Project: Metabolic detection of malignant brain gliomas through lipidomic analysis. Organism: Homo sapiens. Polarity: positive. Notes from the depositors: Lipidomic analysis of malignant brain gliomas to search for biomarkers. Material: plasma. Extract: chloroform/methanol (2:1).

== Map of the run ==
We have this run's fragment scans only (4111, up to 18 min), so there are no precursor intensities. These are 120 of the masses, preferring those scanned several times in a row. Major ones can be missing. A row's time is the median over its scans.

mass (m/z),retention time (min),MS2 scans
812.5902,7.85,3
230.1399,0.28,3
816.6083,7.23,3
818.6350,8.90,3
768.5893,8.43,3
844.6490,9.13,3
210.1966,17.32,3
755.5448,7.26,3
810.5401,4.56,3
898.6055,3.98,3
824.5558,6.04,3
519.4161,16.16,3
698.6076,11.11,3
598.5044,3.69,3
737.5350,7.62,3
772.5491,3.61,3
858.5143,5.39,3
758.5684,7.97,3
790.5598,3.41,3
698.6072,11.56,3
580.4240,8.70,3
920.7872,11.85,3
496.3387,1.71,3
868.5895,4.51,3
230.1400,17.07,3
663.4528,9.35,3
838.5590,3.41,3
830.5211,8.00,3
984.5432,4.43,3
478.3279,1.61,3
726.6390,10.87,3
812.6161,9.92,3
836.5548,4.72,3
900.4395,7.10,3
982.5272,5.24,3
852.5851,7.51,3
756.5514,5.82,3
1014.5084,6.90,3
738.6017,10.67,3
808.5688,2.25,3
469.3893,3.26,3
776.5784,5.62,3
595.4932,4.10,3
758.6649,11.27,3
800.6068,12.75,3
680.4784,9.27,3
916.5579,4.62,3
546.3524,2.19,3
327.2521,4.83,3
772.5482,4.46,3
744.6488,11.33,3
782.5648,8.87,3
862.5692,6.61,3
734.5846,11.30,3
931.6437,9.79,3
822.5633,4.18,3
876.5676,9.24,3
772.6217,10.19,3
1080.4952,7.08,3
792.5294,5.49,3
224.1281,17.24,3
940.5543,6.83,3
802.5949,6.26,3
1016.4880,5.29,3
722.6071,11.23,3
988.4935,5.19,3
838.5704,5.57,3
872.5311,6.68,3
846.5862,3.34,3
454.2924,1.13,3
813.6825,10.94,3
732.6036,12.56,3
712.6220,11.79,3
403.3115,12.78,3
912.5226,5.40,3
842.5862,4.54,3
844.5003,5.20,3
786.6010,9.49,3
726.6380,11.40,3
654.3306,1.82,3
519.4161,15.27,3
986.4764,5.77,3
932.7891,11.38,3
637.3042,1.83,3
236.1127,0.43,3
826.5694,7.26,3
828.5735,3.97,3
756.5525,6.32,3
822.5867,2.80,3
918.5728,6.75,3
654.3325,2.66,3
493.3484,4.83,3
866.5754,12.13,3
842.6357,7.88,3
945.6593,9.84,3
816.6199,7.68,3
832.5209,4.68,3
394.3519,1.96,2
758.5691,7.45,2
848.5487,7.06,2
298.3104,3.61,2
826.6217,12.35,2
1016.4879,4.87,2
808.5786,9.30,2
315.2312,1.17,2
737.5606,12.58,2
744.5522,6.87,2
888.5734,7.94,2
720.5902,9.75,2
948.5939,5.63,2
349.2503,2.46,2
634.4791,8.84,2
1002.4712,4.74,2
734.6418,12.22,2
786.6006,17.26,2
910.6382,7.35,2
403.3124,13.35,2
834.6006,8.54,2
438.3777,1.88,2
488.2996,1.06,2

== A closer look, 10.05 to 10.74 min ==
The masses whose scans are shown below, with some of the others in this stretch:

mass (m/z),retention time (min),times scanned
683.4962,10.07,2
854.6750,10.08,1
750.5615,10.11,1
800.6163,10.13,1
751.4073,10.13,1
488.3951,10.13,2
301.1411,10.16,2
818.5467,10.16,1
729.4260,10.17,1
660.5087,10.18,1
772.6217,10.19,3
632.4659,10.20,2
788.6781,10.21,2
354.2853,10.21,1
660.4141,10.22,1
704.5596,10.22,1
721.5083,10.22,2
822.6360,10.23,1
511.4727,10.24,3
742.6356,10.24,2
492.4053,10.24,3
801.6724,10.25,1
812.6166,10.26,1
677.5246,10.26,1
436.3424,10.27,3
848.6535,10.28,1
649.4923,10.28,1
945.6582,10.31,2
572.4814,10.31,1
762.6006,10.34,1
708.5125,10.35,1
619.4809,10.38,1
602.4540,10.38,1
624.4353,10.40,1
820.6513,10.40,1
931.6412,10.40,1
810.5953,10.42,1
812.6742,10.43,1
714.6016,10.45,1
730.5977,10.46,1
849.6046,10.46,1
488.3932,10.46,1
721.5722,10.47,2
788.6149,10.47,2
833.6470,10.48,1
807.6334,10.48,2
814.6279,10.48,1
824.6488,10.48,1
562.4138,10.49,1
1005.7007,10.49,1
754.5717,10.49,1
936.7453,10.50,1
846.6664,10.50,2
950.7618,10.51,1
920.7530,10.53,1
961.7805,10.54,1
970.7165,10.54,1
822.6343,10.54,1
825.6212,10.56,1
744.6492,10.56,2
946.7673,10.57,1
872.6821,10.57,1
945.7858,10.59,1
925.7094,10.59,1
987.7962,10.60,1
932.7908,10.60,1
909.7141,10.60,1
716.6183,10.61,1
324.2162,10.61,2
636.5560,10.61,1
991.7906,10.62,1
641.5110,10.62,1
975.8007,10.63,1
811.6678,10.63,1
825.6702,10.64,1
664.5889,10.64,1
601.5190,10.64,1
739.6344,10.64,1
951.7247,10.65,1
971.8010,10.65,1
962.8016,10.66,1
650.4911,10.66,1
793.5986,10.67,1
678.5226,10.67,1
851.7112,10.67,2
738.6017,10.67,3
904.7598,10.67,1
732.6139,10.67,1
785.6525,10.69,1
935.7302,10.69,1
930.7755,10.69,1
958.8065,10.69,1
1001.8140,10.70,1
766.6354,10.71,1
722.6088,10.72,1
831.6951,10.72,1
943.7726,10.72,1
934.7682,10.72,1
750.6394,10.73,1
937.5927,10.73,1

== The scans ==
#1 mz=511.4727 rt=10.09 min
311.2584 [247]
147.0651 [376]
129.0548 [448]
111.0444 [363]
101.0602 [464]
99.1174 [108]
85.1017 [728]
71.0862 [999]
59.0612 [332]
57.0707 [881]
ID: Ion formula C32H63O4+; adduct and structure open. Class: Fatty Acyls.

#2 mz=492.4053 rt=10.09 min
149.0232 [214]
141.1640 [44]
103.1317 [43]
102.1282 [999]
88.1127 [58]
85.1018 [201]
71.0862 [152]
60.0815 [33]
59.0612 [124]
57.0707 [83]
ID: Peaks explained: 149.0232 C8H5O3+, 85.1018 C6H13+. Ion formula C30H54NO4+; adduct and structure open.

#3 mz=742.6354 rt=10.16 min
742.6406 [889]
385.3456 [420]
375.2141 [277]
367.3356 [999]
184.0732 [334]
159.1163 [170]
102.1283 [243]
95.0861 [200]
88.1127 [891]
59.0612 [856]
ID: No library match. Formula: undetermined. Low-mass fragments fit 102.1283 C6H16N+, 95.0861 C7H11+, 88.1127 C5H14N+, 59.0612 C2H7N2+.

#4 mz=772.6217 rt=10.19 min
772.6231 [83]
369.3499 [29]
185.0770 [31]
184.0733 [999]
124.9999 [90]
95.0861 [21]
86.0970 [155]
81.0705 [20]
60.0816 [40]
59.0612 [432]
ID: [M+H]+ of PC O-36:2, C44H86NO7P (rule-based lipid annotation). Sum composition; the individual chains are not resolved.

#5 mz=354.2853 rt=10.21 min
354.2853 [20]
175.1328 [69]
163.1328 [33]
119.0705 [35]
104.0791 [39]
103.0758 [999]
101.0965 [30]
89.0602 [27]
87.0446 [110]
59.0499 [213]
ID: Assigned product ions: 103.0758 C5H11O2+, 59.0499 C3H7O+. Likely formula C17H36O6 ([M+NH4]+, ion C17H40NO6+). Class: Organooxygen compounds.
Structure candidates for C17H36O6 [M+NH4]+, most likely first: CCCCOCCOCCOCOCCOCCOCCCC: 42%; none of these: 58%

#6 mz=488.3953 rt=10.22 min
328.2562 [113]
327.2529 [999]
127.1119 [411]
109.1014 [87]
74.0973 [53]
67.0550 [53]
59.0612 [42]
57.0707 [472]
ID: Tentative composition C27H54NO6+.

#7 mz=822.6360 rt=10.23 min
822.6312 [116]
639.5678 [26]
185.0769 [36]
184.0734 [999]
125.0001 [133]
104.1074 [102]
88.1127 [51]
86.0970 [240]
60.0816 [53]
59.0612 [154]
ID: Peaks explained: 125.0001 C2H6O4P+, 104.1074 C5H14NO+, 86.0970 C5H12N+, 60.0816 C3H10N+. ether phosphatidylcholine; PC O-40:5; C48H88NO7P; [M+H]+. Sum composition; the individual chains are not resolved.

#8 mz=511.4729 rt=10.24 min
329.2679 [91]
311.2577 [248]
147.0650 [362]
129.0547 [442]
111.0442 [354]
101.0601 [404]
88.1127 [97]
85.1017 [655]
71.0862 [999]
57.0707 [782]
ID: Fragment formulas: 129.0547 C6H9O3+, 85.1017 C6H13+, 71.0862 C5H11+, 57.0707 C4H9+. Ion formula C32H63O4+; adduct and structure open. Class: Fatty Acyls.

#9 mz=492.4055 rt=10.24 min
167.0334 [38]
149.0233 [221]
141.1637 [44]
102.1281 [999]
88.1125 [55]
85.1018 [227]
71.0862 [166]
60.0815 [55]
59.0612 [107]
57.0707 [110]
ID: Fragments: 149.0233 C8H5O3+, 85.1018 C6H13+, 71.0862 C5H11+, 57.0707 C4H9+. Ion formula C30H54NO4+; adduct and structure open. Class: Benzene and substituted derivatives.

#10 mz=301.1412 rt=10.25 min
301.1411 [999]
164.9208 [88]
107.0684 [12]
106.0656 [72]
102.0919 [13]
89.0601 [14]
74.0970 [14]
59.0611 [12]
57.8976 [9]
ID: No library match. Formula: undetermined. Low-mass fragments fit 106.0656 C7H8N+, 89.0601 C4H9O2+, 74.0970 C4H12N+, 59.0611 C2H7N2+. Often a marker: 89.0601 (polyethylene glycol unit); isomers are possible.

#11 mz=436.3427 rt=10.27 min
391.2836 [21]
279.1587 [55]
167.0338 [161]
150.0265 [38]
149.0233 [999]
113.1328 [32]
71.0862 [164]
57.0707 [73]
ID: Likely formula C26H42O4 ([M+NH4]+, ion C26H46NO4+). Class: Benzene and substituted derivatives.
Structure candidates for C26H42O4 [M+NH4]+, most likely first: Dinonyl phthalate, CCCCCCCCCOC(=O)c1ccccc1C(=O)OCCCCCCCCC: 11%; Octyl decyl phthalate, CCCCCCCCCCOC(=O)c1ccccc1C(=O)OCCCCCCCC: 5%; 1-O-heptyl 2-O-undecyl benzene-1,2-dicarboxylate, CCCCCCCCCCCOC(=O)c1ccccc1C(=O)OCCCCCCC: 4%; bis(2-ethylheptyl) benzene-1,2-dicarboxylate, CCCCCC(CC)COC(=O)c1ccccc1C(=O)OCC(CC)CCCCC: 3%; none of these: 77%

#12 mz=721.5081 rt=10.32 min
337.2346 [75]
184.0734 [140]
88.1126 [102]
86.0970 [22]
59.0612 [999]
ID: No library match. Formula: undetermined. Low-mass fragments fit 88.1126 C5H14N+, 59.0612 C2H7N2+.

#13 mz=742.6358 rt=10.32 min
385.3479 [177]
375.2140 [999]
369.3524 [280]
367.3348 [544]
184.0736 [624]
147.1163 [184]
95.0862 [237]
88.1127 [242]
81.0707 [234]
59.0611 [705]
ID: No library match. Formula: undetermined. Low-mass fragments fit 95.0862 C7H11+, 88.1127 C5H14N+, 81.0707 C6H9+, 59.0611 C2H7N2+.

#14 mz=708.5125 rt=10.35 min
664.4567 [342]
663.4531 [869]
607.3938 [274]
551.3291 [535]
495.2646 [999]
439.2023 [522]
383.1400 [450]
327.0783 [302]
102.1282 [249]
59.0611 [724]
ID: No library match. Formula: undetermined. Low-mass fragments fit 102.1282 C6H16N+, 59.0611 C2H7N2+.

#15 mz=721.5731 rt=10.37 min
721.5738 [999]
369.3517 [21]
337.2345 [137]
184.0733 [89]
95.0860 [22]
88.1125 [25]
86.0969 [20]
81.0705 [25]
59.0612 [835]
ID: Tentative composition C47H77O5+. This ion alone may not settle the call.

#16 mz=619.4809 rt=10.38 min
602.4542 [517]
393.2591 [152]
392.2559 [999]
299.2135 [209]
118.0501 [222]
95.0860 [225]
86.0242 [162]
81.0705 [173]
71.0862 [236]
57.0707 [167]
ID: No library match. Formula candidates: C35H63N4O5+ 0.26. Neutral losses: NH3 to 602.4542. Low-mass fragments fit 118.0501 C4H8NO3+, 95.0860 C7H11+, 81.0705 C6H9+, 71.0862 C5H11+, 57.0707 C4H9+.

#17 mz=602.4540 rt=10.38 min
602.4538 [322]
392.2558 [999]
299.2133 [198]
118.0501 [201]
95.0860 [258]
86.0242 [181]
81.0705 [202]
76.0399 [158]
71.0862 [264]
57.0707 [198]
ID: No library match. Formula candidates: C33H65NO6P+ 0.57. If right, neutral C33H64NO6P, [M+H]+. If C33H65NO6P+: fragments: 392.2558 C19H39NO5P+, 95.0860 C7H11+, 81.0705 C6H9+, 71.0862 C5H11+.

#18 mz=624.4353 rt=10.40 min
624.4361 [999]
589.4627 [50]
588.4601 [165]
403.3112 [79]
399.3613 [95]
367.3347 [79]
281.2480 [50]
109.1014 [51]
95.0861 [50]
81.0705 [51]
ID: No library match. Formula: undetermined. Neutral losses: HCl to 588.4601. Low-mass fragments fit 109.1014 C8H13+, 95.0861 C7H11+, 81.0705 C6H9+.

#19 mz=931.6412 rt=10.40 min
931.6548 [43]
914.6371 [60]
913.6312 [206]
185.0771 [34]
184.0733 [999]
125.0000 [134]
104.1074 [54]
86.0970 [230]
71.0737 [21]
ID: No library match. Formula: undetermined. Neutral losses: H2O to 913.6312. Low-mass fragments fit 104.1074 C5H14NO+, 86.0970 C5H12N+.

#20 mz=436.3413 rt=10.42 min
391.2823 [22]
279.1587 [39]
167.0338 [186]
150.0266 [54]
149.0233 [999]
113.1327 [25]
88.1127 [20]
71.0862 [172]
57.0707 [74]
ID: Likely formula C26H42O4 ([M+NH4]+, ion C26H46NO4+). Class: Benzene and substituted derivatives.
Structure candidates for C26H42O4 [M+NH4]+, most likely first: Dinonyl phthalate, CCCCCCCCCOC(=O)c1ccccc1C(=O)OCCCCCCCCC: 11%; Octyl decyl phthalate, CCCCCCCCCCOC(=O)c1ccccc1C(=O)OCCCCCCCC: 5%; 1-O-heptyl 2-O-undecyl benzene-1,2-dicarboxylate, CCCCCCCCCCCOC(=O)c1ccccc1C(=O)OCCCCCCC: 4%; bis(2-ethylheptyl) benzene-1,2-dicarboxylate, CCCCCC(CC)COC(=O)c1ccccc1C(=O)OCC(CC)CCCCC: 3%; none of these: 77%

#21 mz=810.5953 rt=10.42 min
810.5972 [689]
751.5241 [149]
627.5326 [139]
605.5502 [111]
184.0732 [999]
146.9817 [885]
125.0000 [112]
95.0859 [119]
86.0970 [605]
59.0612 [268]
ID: Formula only (level 4): C44H86NO8P, [M+Na]+.

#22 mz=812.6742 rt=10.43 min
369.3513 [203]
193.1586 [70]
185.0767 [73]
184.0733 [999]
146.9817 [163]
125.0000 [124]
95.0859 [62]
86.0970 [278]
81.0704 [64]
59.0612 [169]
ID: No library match. Formula: undetermined. Low-mass fragments fit 95.0859 C7H11+, 86.0970 C5H12N+, 81.0704 C6H9+, 59.0612 C2H7N2+.

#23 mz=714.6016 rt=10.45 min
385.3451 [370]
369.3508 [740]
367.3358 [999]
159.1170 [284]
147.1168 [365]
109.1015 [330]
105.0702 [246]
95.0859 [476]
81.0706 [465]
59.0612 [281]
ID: Likely formula C45H76O5 ([M+NH4]+, ion C45H80NO5+). Class: Steroids and steroid derivatives.

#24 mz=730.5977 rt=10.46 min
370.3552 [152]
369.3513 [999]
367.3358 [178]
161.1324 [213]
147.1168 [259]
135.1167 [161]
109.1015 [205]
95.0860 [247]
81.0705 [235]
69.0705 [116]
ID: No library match. Formula candidates: C45H80NO6+ 0.69. If right, neutral C45H76O6, [M+NH4]+. If C45H80NO6+: peaks explained: 369.3513 C27H45+, 161.1324 C12H17+, 147.1168 C11H15+, 109.1015 C8H13+, 95.0860 C7H11+, 81.0705 C6H9+.

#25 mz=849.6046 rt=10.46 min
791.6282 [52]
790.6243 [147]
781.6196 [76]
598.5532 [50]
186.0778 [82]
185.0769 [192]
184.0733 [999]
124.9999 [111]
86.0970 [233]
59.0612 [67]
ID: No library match. Formula: undetermined. Low-mass fragments fit 86.0970 C5H12N+, 59.0612 C2H7N2+.

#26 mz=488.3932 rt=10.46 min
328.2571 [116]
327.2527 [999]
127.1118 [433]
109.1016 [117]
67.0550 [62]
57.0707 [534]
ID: Assigned product ions: 327.2527 C19H35O4+, 127.1118 C8H15O+, 57.0707 C4H9+. Tentative composition C27H54NO6+.

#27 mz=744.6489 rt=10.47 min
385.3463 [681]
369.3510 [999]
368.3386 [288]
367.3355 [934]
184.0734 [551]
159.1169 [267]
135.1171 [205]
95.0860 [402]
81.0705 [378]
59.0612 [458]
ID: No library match. Formula: undetermined. Low-mass fragments fit 159.1169 C12H15+, 135.1171 C10H15+, 95.0860 C7H11+, 81.0705 C6H9+, 59.0612 C2H7N2+.

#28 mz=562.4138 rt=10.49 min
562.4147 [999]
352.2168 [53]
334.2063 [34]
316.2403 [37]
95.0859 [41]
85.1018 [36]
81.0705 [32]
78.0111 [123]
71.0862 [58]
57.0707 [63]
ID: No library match. Formula: undetermined. Low-mass fragments fit 95.0859 C7H11+, 85.1018 C6H13+, 81.0705 C6H9+, 71.0862 C5H11+, 57.0707 C4H9+.

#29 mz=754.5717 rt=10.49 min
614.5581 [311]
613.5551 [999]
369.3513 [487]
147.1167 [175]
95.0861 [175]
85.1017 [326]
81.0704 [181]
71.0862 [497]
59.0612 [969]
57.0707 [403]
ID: Tentative composition C43H81NO7P+. Class: Glycerophospholipids.

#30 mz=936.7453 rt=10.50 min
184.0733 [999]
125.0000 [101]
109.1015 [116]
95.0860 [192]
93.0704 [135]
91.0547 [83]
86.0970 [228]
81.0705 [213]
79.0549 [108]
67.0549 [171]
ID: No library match. Formula: undetermined. Low-mass fragments fit 95.0860 C7H11+, 93.0704 C7H9+, 86.0970 C5H12N+, 81.0705 C6H9+, 67.0549 C5H7+.

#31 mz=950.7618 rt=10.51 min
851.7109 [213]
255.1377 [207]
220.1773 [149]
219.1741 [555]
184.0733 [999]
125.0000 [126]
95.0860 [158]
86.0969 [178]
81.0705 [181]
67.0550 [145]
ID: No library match. Formula: undetermined. Low-mass fragments fit 95.0860 C7H11+, 86.0969 C5H12N+, 81.0705 C6H9+, 67.0550 C5H7+.

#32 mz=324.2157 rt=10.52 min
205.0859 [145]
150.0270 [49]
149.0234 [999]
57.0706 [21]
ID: Tentatively 2-O-(3-methylbutyl) 1-O-pentyl benzene-1,2-dicarboxylate, CCCCCOC(=O)c1ccccc1C(=O)OCCC(C)C or a related isomer (C18H26O4, [M+NH4]+). Class: Benzene and substituted derivatives.

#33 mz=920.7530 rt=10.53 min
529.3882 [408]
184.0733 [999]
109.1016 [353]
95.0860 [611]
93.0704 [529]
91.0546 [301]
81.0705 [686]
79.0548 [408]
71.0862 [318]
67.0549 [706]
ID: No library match. Formula: undetermined. Low-mass fragments fit 95.0860 C7H11+, 93.0704 C7H9+, 81.0705 C6H9+, 79.0548 C6H7+, 67.0549 C5H7+.

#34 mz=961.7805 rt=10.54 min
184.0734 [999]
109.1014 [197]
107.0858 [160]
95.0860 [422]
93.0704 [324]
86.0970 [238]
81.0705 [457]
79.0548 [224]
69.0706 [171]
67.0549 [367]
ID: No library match. Formula: undetermined. Low-mass fragments fit 95.0860 C7H11+, 93.0704 C7H9+, 86.0970 C5H12N+, 81.0705 C6H9+, 67.0549 C5H7+.

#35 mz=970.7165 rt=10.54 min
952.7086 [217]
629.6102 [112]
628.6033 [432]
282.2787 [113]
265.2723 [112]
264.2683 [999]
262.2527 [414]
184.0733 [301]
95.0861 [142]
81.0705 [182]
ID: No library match. Formula: undetermined. Neutral losses: H2O to 952.7086. Low-mass fragments fit 95.0861 C7H11+, 81.0705 C6H9+.

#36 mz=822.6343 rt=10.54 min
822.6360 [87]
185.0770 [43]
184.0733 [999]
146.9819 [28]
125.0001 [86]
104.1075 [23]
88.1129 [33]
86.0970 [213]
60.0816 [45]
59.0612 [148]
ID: Likely the lipid PC O-40:5 (C48H88NO7P, [M+H]+).

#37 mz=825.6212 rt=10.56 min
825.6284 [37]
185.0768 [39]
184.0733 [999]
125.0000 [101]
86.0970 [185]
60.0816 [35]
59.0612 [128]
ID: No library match. Formula: undetermined. Low-mass fragments fit 86.0970 C5H12N+, 59.0612 C2H7N2+.

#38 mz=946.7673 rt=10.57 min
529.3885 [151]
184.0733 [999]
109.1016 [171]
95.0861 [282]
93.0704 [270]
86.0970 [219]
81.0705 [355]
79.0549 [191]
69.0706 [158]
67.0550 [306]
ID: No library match. Formula: undetermined. Low-mass fragments fit 95.0861 C7H11+, 93.0704 C7H9+, 86.0970 C5H12N+, 81.0705 C6H9+, 67.0550 C5H7+.

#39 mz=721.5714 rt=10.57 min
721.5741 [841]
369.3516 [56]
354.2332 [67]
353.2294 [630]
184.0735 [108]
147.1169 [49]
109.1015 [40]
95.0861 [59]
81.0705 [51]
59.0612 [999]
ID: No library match. Formula candidates: C42H77N2O7+ 0.20. Low-mass fragments fit 95.0861 C7H11+, 81.0705 C6H9+, 59.0612 C2H7N2+.

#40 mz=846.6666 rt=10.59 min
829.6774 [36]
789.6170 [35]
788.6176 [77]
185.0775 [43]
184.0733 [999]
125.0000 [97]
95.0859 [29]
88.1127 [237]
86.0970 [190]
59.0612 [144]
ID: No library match. Formula: undetermined. Low-mass fragments fit 88.1127 C5H14N+, 86.0970 C5H12N+, 59.0612 C2H7N2+.

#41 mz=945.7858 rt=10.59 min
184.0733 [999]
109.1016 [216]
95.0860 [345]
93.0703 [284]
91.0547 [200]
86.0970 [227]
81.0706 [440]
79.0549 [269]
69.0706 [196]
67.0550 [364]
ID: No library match. Formula: undetermined. Low-mass fragments fit 95.0860 C7H11+, 93.0703 C7H9+, 81.0706 C6H9+, 79.0549 C6H7+, 67.0550 C5H7+.

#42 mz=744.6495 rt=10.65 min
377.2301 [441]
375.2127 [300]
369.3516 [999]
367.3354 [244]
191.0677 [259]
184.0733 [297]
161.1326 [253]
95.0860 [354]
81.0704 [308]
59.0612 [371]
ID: Tentative composition C47H86NO5+. This scan alone may not settle the call.

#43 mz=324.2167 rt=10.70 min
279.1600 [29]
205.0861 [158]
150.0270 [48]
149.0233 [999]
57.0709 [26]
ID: Tentatively 2-O-(3-methylbutyl) 1-O-pentyl benzene-1,2-dicarboxylate, CCCCCOC(=O)c1ccccc1C(=O)OCCC(C)C or a related isomer (C18H26O4, [M+NH4]+). Class: Benzene and substituted derivatives.

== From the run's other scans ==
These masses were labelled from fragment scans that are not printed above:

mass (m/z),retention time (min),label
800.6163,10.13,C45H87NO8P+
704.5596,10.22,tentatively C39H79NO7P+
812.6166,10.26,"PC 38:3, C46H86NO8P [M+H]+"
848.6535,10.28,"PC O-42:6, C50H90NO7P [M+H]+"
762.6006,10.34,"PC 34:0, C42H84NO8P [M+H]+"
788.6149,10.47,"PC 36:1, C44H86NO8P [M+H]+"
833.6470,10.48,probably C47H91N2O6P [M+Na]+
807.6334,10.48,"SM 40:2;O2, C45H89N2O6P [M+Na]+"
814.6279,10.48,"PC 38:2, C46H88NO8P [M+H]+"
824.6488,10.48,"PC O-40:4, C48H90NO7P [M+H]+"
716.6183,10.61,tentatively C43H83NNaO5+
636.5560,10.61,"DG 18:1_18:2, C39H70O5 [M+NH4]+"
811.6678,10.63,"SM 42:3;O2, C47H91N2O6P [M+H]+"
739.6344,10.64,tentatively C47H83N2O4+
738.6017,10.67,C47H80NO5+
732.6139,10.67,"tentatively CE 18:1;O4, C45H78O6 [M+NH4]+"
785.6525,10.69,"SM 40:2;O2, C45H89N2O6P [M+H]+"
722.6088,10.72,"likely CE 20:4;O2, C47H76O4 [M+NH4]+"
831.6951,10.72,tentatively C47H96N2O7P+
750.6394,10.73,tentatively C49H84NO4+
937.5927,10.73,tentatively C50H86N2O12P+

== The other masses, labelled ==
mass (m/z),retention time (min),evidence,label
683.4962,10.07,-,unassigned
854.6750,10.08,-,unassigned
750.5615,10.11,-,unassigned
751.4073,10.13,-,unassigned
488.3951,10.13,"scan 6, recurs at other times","tentatively C27H54NO6+ (perhaps background, or a peak's tail)"
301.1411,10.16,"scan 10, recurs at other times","unassigned (perhaps background, or a peak's tail)"
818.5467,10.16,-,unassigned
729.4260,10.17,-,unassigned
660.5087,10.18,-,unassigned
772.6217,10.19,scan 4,"PC O-36:2, C44H86NO7P [M+H]+"
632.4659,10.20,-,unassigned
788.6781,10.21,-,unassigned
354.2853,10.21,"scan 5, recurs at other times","probably C17H36O6 [M+NH4]+ (perhaps background, or a peak's tail)"
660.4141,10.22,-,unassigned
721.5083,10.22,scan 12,unassigned
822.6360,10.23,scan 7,"PC O-40:5, C48H88NO7P [M+H]+"
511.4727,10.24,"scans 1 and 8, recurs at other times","C32H63O4+ (perhaps background, or a peak's tail)"
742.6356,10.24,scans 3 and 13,unassigned
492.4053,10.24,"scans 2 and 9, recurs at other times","C30H54NO4+ (perhaps background, or a peak's tail)"
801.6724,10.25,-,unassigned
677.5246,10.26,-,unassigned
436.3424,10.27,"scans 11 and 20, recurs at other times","probably C26H42O4 [M+NH4]+ (perhaps background, or a peak's tail)"
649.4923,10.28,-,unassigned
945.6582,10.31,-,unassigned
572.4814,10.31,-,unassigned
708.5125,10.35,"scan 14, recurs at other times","unassigned (perhaps background, or a peak's tail)"
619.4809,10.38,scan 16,unassigned
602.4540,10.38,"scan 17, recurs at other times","unassigned (perhaps background, or a peak's tail)"
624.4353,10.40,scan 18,unassigned
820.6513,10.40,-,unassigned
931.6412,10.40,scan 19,unassigned
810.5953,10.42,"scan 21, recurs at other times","probably C44H86NO8P [M+Na]+ (perhaps background, or a peak's tail)"
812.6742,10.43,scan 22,unassigned
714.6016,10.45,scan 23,probably C45H76O5 [M+NH4]+
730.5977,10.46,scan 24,unassigned
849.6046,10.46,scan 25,unassigned
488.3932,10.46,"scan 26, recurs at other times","tentatively C27H54NO6+ (perhaps background, or a peak's tail)"
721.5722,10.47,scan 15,tentatively C47H77O5+
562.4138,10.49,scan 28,unassigned
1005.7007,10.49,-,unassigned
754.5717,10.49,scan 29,tentatively C43H81NO7P+
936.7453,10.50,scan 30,unassigned
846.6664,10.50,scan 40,unassigned
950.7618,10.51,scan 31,unassigned
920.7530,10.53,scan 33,unassigned
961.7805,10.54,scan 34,unassigned
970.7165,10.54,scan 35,unassigned
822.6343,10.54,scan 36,"likely PC O-40:5, C48H88NO7P [M+H]+"
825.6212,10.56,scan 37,unassigned
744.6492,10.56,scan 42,tentatively C47H86NO5+
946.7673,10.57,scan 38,unassigned
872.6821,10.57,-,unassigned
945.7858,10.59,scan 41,unassigned
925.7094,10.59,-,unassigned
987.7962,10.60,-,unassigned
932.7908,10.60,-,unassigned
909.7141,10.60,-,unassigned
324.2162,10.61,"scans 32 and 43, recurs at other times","tentatively 2-O-(3-methylbutyl) 1-O-pentyl benzene-1,2-dicarboxylate or an isomer, C18H26O4 [M+NH4]+, usually a lab contaminant (perhaps background, or a peak's tail)"
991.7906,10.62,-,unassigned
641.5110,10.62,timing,probably [M+Na]+ of the molecule that gives 636.5560 (DG 18:1_18:2)
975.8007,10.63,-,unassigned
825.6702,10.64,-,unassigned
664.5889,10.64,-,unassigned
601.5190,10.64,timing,probably [M+H-H2O]+ of the molecule that gives 636.5560 (DG 18:1_18:2)
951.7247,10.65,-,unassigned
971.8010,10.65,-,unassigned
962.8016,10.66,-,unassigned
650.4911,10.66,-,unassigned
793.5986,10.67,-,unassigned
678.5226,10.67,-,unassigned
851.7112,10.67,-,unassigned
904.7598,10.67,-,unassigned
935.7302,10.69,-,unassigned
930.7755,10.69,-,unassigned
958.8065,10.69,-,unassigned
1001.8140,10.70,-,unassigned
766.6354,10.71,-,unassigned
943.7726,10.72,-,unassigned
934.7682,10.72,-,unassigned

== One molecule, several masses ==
- At 10.61 min, 3 masses probably come from one molecule, DG 18:1_18:2 (C39H70O5): 636.5560 [M+NH4]+, 641.5110 [M+Na]+ and 601.5190 [M+H-H2O]+.